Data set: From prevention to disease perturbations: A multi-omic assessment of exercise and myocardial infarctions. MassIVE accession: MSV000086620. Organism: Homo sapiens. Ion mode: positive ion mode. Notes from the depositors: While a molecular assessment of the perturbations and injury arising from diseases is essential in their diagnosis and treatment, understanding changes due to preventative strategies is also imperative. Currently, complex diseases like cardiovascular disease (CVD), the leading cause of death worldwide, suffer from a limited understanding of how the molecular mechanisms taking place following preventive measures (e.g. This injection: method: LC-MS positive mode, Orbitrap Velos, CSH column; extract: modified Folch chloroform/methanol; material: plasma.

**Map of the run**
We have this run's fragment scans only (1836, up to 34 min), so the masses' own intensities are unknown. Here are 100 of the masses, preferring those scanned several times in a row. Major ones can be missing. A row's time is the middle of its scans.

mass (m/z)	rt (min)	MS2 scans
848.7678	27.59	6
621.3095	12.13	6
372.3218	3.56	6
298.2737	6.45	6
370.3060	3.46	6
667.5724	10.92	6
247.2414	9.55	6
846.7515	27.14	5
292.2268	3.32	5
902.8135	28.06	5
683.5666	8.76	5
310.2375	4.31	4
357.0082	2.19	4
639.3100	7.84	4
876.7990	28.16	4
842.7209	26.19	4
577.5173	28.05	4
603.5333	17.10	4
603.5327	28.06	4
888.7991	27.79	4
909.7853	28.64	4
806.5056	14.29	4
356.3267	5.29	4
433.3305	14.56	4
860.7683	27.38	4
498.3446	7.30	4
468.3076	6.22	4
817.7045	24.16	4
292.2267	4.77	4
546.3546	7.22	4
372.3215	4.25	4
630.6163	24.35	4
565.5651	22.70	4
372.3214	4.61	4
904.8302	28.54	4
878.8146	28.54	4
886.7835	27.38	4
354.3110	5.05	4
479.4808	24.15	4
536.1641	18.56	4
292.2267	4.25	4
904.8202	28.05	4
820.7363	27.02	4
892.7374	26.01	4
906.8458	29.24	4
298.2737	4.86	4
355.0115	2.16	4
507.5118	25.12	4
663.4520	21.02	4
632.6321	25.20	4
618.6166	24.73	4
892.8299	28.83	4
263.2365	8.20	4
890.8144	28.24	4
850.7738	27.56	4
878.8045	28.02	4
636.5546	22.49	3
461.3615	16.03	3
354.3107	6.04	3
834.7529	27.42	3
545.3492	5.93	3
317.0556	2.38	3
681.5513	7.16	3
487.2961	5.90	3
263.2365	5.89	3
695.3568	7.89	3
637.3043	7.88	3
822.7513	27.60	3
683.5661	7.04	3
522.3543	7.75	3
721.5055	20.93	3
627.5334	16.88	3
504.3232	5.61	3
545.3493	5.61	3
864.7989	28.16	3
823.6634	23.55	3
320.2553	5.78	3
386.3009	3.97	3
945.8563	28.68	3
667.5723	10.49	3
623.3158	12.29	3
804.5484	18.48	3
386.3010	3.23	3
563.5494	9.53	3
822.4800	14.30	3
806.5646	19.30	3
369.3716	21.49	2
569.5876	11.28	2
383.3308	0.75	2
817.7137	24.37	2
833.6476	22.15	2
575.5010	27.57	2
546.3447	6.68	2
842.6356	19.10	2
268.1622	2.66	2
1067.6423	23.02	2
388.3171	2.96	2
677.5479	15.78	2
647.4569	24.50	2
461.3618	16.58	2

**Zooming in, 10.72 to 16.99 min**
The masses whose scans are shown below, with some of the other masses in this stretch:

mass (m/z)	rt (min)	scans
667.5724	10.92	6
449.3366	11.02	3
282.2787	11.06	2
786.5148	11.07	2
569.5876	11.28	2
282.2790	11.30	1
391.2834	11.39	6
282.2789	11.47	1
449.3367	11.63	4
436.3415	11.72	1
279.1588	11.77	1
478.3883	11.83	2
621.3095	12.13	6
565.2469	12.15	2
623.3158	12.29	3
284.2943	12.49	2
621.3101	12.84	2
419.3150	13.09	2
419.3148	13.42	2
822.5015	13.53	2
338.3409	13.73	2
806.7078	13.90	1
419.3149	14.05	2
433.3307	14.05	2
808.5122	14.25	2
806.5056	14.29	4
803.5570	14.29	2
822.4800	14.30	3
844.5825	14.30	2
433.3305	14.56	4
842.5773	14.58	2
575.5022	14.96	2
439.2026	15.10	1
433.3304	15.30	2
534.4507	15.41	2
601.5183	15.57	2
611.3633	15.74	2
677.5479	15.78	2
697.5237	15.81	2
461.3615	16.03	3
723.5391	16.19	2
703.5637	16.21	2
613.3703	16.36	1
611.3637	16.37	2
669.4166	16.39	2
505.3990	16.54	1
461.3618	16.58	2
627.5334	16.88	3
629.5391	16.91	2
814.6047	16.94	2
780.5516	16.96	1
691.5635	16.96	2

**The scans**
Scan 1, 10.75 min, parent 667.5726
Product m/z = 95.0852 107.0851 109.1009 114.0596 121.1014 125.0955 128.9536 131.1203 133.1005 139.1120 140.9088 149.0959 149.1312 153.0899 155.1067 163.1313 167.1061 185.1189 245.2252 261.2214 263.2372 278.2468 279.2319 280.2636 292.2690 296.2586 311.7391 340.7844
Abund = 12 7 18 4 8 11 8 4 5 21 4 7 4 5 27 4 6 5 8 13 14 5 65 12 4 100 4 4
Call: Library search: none. No confident formula. Fragments with one fitting formula: 155.1067 C9H15O2+, 149.0959 C10H13O+, 139.1120 C9H15O+, 133.1005 C10H13+, 121.1014 C9H13+, 109.1009 C8H13+, 107.0851 C8H11+, 95.0852 C7H11+.

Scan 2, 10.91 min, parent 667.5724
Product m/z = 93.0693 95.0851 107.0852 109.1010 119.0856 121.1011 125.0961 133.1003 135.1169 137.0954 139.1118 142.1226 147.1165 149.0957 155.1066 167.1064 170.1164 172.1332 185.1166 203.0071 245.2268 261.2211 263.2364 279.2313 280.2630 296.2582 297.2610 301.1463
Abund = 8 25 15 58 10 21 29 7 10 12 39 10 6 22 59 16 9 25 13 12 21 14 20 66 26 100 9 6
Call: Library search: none. Tentative formulas, best first: C38H75N4O5+ 0.21. Fragments with one fitting formula: 172.1332 C9H18NO2+, 155.1066 C9H15O2+, 147.1165 C11H15+, 142.1226 C8H16NO+, 139.1118 C9H15O+, 135.1169 C10H15+, 125.0961 C8H13O+, 121.1011 C9H13+, 119.0856 C9H11+, 109.1010 C8H13+, 107.0852 C8H11+, 95.0851 C7H11+, 93.0693 C7H9+.

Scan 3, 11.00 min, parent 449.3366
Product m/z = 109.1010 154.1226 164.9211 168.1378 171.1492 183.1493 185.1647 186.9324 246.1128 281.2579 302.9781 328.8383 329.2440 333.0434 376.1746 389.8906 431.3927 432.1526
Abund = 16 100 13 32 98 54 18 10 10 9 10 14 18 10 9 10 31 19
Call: Best ion formula, uncertain: C26H45N2O4+.
Fragment ions: 109.1010 C8H13+ | 154.1226 C9H16NO+ | 168.1378 C10H18NO+ | 171.1492 C9H19N2O+ | 183.1493 C10H19N2O+ | 185.1647 C10H21N2O+ | 246.1128 C14H16NO3+ | 281.2579 C17H33N2O+ | 329.2440 C17H33N2O4+

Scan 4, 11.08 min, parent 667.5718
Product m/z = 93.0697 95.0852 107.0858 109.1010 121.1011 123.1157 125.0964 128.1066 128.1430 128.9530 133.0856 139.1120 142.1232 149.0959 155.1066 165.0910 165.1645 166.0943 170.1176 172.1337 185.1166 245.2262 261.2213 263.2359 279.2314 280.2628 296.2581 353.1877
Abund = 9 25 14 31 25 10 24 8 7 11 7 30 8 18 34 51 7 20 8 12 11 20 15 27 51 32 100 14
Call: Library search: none. Tentative formulas, best first: C38H75N4O5+ 0.12. Fragments with one fitting formula: 172.1337 C9H18NO2+, 170.1176 C9H16NO2+, 155.1066 C9H15O2+, 149.0959 C10H13O+, 142.1232 C8H16NO+, 139.1120 C9H15O+, 133.0856 C6H13O3+, 128.1430 C8H18N+, 128.1066 C7H14NO+, 125.0964 C8H13O+, 121.1011 C9H13+, 109.1010 C8H13+, 107.0858 C8H11+, 95.0852 C7H11+, 93.0697 C7H9+.

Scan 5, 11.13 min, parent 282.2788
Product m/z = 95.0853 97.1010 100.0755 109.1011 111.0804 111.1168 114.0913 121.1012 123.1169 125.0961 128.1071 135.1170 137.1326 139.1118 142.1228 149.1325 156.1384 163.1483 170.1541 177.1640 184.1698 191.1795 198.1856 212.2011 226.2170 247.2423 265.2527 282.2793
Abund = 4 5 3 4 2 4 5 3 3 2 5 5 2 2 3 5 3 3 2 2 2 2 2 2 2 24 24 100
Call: A weak lead: FA 18:1 amide, C18H35NO, [M+H]+.
Fragment ions: 95.0853 C7H11+ | 97.1010 C7H13+ | 100.0755 C5H10NO+ | 109.1011 C8H13+ | 111.0804 C7H11O+ | 111.1168 C8H15+ | 114.0913 C6H12NO+ | 121.1012 C9H13+ | 123.1169 C9H15+ | 125.0961 C8H13O+ | 128.1071 C7H14NO+ | 135.1170 C10H15+ | 137.1326 C10H17+ | 139.1118 C9H15O+ | 142.1228 C8H16NO+ | 149.1325 C11H17+ | 156.1384 C9H18NO+ | 170.1541 C10H20NO+ | 184.1698 C11H22NO+ (C7H14 lost) | 198.1856 C12H24NO+ (C6H12 lost) | 212.2011 C13H26NO+ (C5H10 lost) | 226.2170 C14H28NO+ (C4H8 lost) | 247.2423 C18H31+ (H2O + NH3 lost) | 265.2527 C18H33O+ (NH3 lost) | 282.2793 precursor

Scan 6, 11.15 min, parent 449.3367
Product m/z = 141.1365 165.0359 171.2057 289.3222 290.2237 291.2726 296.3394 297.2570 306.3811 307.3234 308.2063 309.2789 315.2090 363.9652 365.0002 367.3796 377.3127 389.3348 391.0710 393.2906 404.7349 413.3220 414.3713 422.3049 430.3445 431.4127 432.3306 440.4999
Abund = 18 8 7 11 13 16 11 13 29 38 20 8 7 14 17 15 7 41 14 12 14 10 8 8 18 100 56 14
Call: Best ion formula, uncertain: C26H45N2O4+. This scan alone may not settle the call.

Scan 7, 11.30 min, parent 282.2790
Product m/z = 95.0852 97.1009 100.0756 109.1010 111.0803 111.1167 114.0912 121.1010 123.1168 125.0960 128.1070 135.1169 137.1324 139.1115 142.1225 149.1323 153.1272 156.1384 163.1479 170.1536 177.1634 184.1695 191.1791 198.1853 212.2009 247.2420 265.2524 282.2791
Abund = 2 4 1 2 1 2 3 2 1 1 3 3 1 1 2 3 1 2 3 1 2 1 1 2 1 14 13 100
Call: A weak lead: FA 18:1 amide, C18H35NO, [M+H]+.
Fragment ions: 95.0852 C7H11+ | 97.1009 C7H13+ | 100.0756 C5H10NO+ | 109.1010 C8H13+ | 111.0803 C7H11O+ | 111.1167 C8H15+ | 114.0912 C6H12NO+ | 121.1010 C9H13+ | 123.1168 C9H15+ | 125.0960 C8H13O+ | 128.1070 C7H14NO+ | 135.1169 C10H15+ | 137.1324 C10H17+ | 139.1115 C9H15O+ | 142.1225 C8H16NO+ | 149.1323 C11H17+ | 153.1272 C10H17O+ | 156.1384 C9H18NO+ | 170.1536 C10H20NO+ | 184.1695 C11H22NO+ (C7H14 lost) | 198.1853 C12H24NO+ (C6H12 lost) | 212.2009 C13H26NO+ (C5H10 lost) | 247.2420 C18H31+ (H2O + NH3 lost) | 265.2524 C18H33O+ (NH3 lost) | 282.2791 precursor

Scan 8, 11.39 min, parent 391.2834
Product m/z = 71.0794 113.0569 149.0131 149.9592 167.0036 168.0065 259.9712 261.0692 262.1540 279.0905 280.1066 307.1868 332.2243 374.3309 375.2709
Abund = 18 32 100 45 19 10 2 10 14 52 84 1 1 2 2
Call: Best ion formula, uncertain: C24H39O4+. This scan alone may not settle the call. Some main peaks are unassigned, so the spectrum may be mixed.

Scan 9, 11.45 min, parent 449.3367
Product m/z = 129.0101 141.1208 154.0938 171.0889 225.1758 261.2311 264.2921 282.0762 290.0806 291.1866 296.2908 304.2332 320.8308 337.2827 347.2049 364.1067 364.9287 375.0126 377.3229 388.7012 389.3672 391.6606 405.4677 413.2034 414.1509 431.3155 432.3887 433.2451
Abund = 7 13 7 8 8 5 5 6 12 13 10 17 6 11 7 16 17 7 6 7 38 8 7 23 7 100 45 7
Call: Best ion formula, uncertain: C26H45N2O4+. This scan alone may not settle the call.

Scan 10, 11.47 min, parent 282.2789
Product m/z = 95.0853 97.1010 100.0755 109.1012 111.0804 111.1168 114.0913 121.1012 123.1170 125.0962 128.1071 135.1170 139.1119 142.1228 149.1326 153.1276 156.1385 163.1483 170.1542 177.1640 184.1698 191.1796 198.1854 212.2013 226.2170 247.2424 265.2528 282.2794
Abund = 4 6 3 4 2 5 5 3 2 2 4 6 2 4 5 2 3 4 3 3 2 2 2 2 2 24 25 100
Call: A weak lead: FA 18:1 amide, C18H35NO, [M+H]+.
Fragment ions: 95.0853 C7H11+ | 97.1010 C7H13+ | 100.0755 C5H10NO+ | 109.1012 C8H13+ | 111.0804 C7H11O+ | 111.1168 C8H15+ | 114.0913 C6H12NO+ | 121.1012 C9H13+ | 123.1170 C9H15+ | 125.0962 C8H13O+ | 128.1071 C7H14NO+ | 135.1170 C10H15+ | 139.1119 C9H15O+ | 142.1228 C8H16NO+ | 149.1326 C11H17+ | 153.1276 C10H17O+ | 156.1385 C9H18NO+ | 170.1542 C10H20NO+ | 184.1698 C11H22NO+ (C7H14 lost) | 198.1854 C12H24NO+ (C6H12 lost) | 212.2013 C13H26NO+ (C5H10 lost) | 226.2170 C14H28NO+ (C4H8 lost) | 247.2424 C18H31+ (H2O + NH3 lost) | 265.2528 C18H33O+ (NH3 lost) | 282.2794 precursor

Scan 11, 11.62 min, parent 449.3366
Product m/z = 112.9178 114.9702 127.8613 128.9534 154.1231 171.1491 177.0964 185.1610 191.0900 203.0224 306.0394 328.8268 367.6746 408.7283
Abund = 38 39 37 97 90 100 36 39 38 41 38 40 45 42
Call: Best ion formula, uncertain: C26H45N2O4+.

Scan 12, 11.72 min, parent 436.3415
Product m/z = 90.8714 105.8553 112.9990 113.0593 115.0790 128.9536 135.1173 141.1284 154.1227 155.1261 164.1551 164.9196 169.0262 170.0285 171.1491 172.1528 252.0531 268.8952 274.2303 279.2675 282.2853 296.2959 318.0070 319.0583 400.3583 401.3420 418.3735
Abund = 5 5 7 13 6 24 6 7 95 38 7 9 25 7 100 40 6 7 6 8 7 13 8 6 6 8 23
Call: Best ion formula, uncertain: C26H46NO4+. Some main peaks are unassigned, so the spectrum may be mixed.

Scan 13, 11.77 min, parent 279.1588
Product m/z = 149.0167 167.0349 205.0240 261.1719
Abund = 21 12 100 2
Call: Best ion formula, uncertain: C16H23O4+. This scan alone may not settle the call. Some main peaks are unassigned, so the spectrum may be mixed.

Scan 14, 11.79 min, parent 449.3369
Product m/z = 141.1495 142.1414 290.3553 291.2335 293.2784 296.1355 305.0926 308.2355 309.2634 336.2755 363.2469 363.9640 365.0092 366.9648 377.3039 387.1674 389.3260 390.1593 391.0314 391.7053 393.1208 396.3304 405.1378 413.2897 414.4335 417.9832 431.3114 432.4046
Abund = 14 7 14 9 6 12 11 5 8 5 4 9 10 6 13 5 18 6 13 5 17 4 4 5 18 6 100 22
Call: Best ion formula, uncertain: C26H45N2O4+. This scan alone may not settle the call. Some main peaks are unassigned, so the spectrum may be mixed.

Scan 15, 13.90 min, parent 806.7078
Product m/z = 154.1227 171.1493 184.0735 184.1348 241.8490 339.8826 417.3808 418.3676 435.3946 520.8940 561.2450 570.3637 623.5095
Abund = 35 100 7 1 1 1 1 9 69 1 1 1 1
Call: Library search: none. No confident formula. Fragments with one fitting formula: 171.1493 C9H19N2O+, 154.1227 C9H16NO+.

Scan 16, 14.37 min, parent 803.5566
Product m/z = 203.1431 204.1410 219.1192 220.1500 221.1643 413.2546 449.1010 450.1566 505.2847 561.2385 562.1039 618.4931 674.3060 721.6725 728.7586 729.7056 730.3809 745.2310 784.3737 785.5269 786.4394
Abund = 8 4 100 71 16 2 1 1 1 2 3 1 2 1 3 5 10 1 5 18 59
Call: Best ion formula, uncertain: C48H73N4O6+. What was isolated is the M+2 isotope of that ion.

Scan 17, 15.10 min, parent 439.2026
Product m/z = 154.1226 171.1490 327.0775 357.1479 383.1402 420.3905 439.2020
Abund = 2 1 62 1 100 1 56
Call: Likely formula C26H31O4P ([M+H]+, ion C26H32O4P+).
Fragment ions: 327.0775 C18H16O4P+ | 383.1402 C22H24O4P+ (C4H8 lost) | 439.2020 precursor

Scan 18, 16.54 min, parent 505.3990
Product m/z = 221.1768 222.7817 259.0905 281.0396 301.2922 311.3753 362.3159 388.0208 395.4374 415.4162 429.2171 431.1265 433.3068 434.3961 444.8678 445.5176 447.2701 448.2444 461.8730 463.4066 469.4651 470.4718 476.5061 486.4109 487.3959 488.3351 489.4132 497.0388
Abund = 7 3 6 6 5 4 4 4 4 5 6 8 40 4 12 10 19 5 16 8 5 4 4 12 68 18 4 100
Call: Best ion formula, uncertain: C30H53N2O4+.

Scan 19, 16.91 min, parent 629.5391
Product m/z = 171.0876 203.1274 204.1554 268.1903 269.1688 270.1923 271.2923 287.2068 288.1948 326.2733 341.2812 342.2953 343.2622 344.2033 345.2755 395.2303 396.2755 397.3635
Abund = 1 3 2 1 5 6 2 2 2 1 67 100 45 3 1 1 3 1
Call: Best ion formula, uncertain: C41H71O4+. What was isolated is the M+2 isotope of that ion.

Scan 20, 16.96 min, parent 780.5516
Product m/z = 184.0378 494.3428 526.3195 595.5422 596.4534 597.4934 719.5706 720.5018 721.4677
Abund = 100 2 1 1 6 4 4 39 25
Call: Likely formula C44H78NO8P ([M+H]+, ion C44H79NO8P+). Class: Glycerophospholipids.
Fragment ions: 184.0378 C4H11NO5P+

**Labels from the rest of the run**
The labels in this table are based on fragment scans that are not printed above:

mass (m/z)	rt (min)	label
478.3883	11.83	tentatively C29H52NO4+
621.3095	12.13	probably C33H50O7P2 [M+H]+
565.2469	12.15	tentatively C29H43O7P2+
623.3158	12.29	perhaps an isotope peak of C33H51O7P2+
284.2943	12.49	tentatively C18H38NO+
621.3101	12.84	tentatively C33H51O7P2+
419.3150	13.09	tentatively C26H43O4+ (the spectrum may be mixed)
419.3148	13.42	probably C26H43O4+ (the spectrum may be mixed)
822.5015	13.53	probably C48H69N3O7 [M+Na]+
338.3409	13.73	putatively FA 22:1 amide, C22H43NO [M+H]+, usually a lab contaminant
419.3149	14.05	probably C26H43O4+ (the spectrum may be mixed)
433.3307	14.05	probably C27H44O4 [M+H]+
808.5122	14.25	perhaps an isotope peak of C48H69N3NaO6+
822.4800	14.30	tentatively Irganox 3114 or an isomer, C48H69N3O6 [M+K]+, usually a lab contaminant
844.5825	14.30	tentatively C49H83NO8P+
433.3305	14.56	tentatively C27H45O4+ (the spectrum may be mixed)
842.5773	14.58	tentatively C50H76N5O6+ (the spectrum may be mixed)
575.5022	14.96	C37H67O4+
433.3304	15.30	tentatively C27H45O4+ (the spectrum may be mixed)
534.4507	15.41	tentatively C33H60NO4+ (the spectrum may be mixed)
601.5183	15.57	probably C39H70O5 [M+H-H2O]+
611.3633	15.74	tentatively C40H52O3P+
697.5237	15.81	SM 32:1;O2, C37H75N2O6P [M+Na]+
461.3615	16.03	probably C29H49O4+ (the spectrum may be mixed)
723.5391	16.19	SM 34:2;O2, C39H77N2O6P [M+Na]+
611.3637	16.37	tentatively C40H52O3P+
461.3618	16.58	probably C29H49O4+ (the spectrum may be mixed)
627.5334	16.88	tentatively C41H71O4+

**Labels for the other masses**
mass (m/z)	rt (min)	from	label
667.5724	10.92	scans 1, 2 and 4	unassigned
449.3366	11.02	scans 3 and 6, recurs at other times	tentatively C26H45N2O4+ (perhaps background, or a peak's tail)
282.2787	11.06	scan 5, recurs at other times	tentatively FA 18:1 amide, C18H35NO [M+H]+, usually a lab contaminant (perhaps background, or a peak's tail)
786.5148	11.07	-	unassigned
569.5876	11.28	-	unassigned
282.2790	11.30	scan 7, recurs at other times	tentatively FA 18:1 amide, C18H35NO [M+H]+, usually a lab contaminant (perhaps background, or a peak's tail)
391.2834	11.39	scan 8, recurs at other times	tentatively C24H39O4+ (the spectrum may be mixed) (perhaps background, or a peak's tail)
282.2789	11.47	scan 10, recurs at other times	tentatively FA 18:1 amide, C18H35NO [M+H]+, usually a lab contaminant (perhaps background, or a peak's tail)
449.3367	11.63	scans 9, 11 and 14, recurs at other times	tentatively C26H45N2O4+ (perhaps background, or a peak's tail)
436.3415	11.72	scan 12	tentatively C26H46NO4+ (the spectrum may be mixed)
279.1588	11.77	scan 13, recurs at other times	tentatively C16H23O4+ (the spectrum may be mixed) (perhaps background, or a peak's tail)
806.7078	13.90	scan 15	unassigned
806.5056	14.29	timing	probably [M+Na]+ of the molecule that gives 822.4800 (tentatively Irganox 3114 or an isomer), usually a lab contaminant
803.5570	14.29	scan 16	perhaps an isotope peak of C48H73N4O6+
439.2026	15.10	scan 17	probably C26H31O4P [M+H]+
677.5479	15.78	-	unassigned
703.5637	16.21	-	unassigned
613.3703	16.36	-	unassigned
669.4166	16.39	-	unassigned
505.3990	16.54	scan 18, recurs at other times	tentatively C30H53N2O4+ (perhaps background, or a peak's tail)
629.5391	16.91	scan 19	perhaps an isotope peak of C41H71O4+
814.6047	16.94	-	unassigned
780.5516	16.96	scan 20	probably C44H78NO8P [M+H]+
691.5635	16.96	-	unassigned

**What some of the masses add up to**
- At 14.30 min, 2 masses probably come from one molecule, tentatively Irganox 3114 or an isomer (C48H69N3O6), usually a lab contaminant: 822.4800 [M+K]+ and 806.5056 [M+Na]+.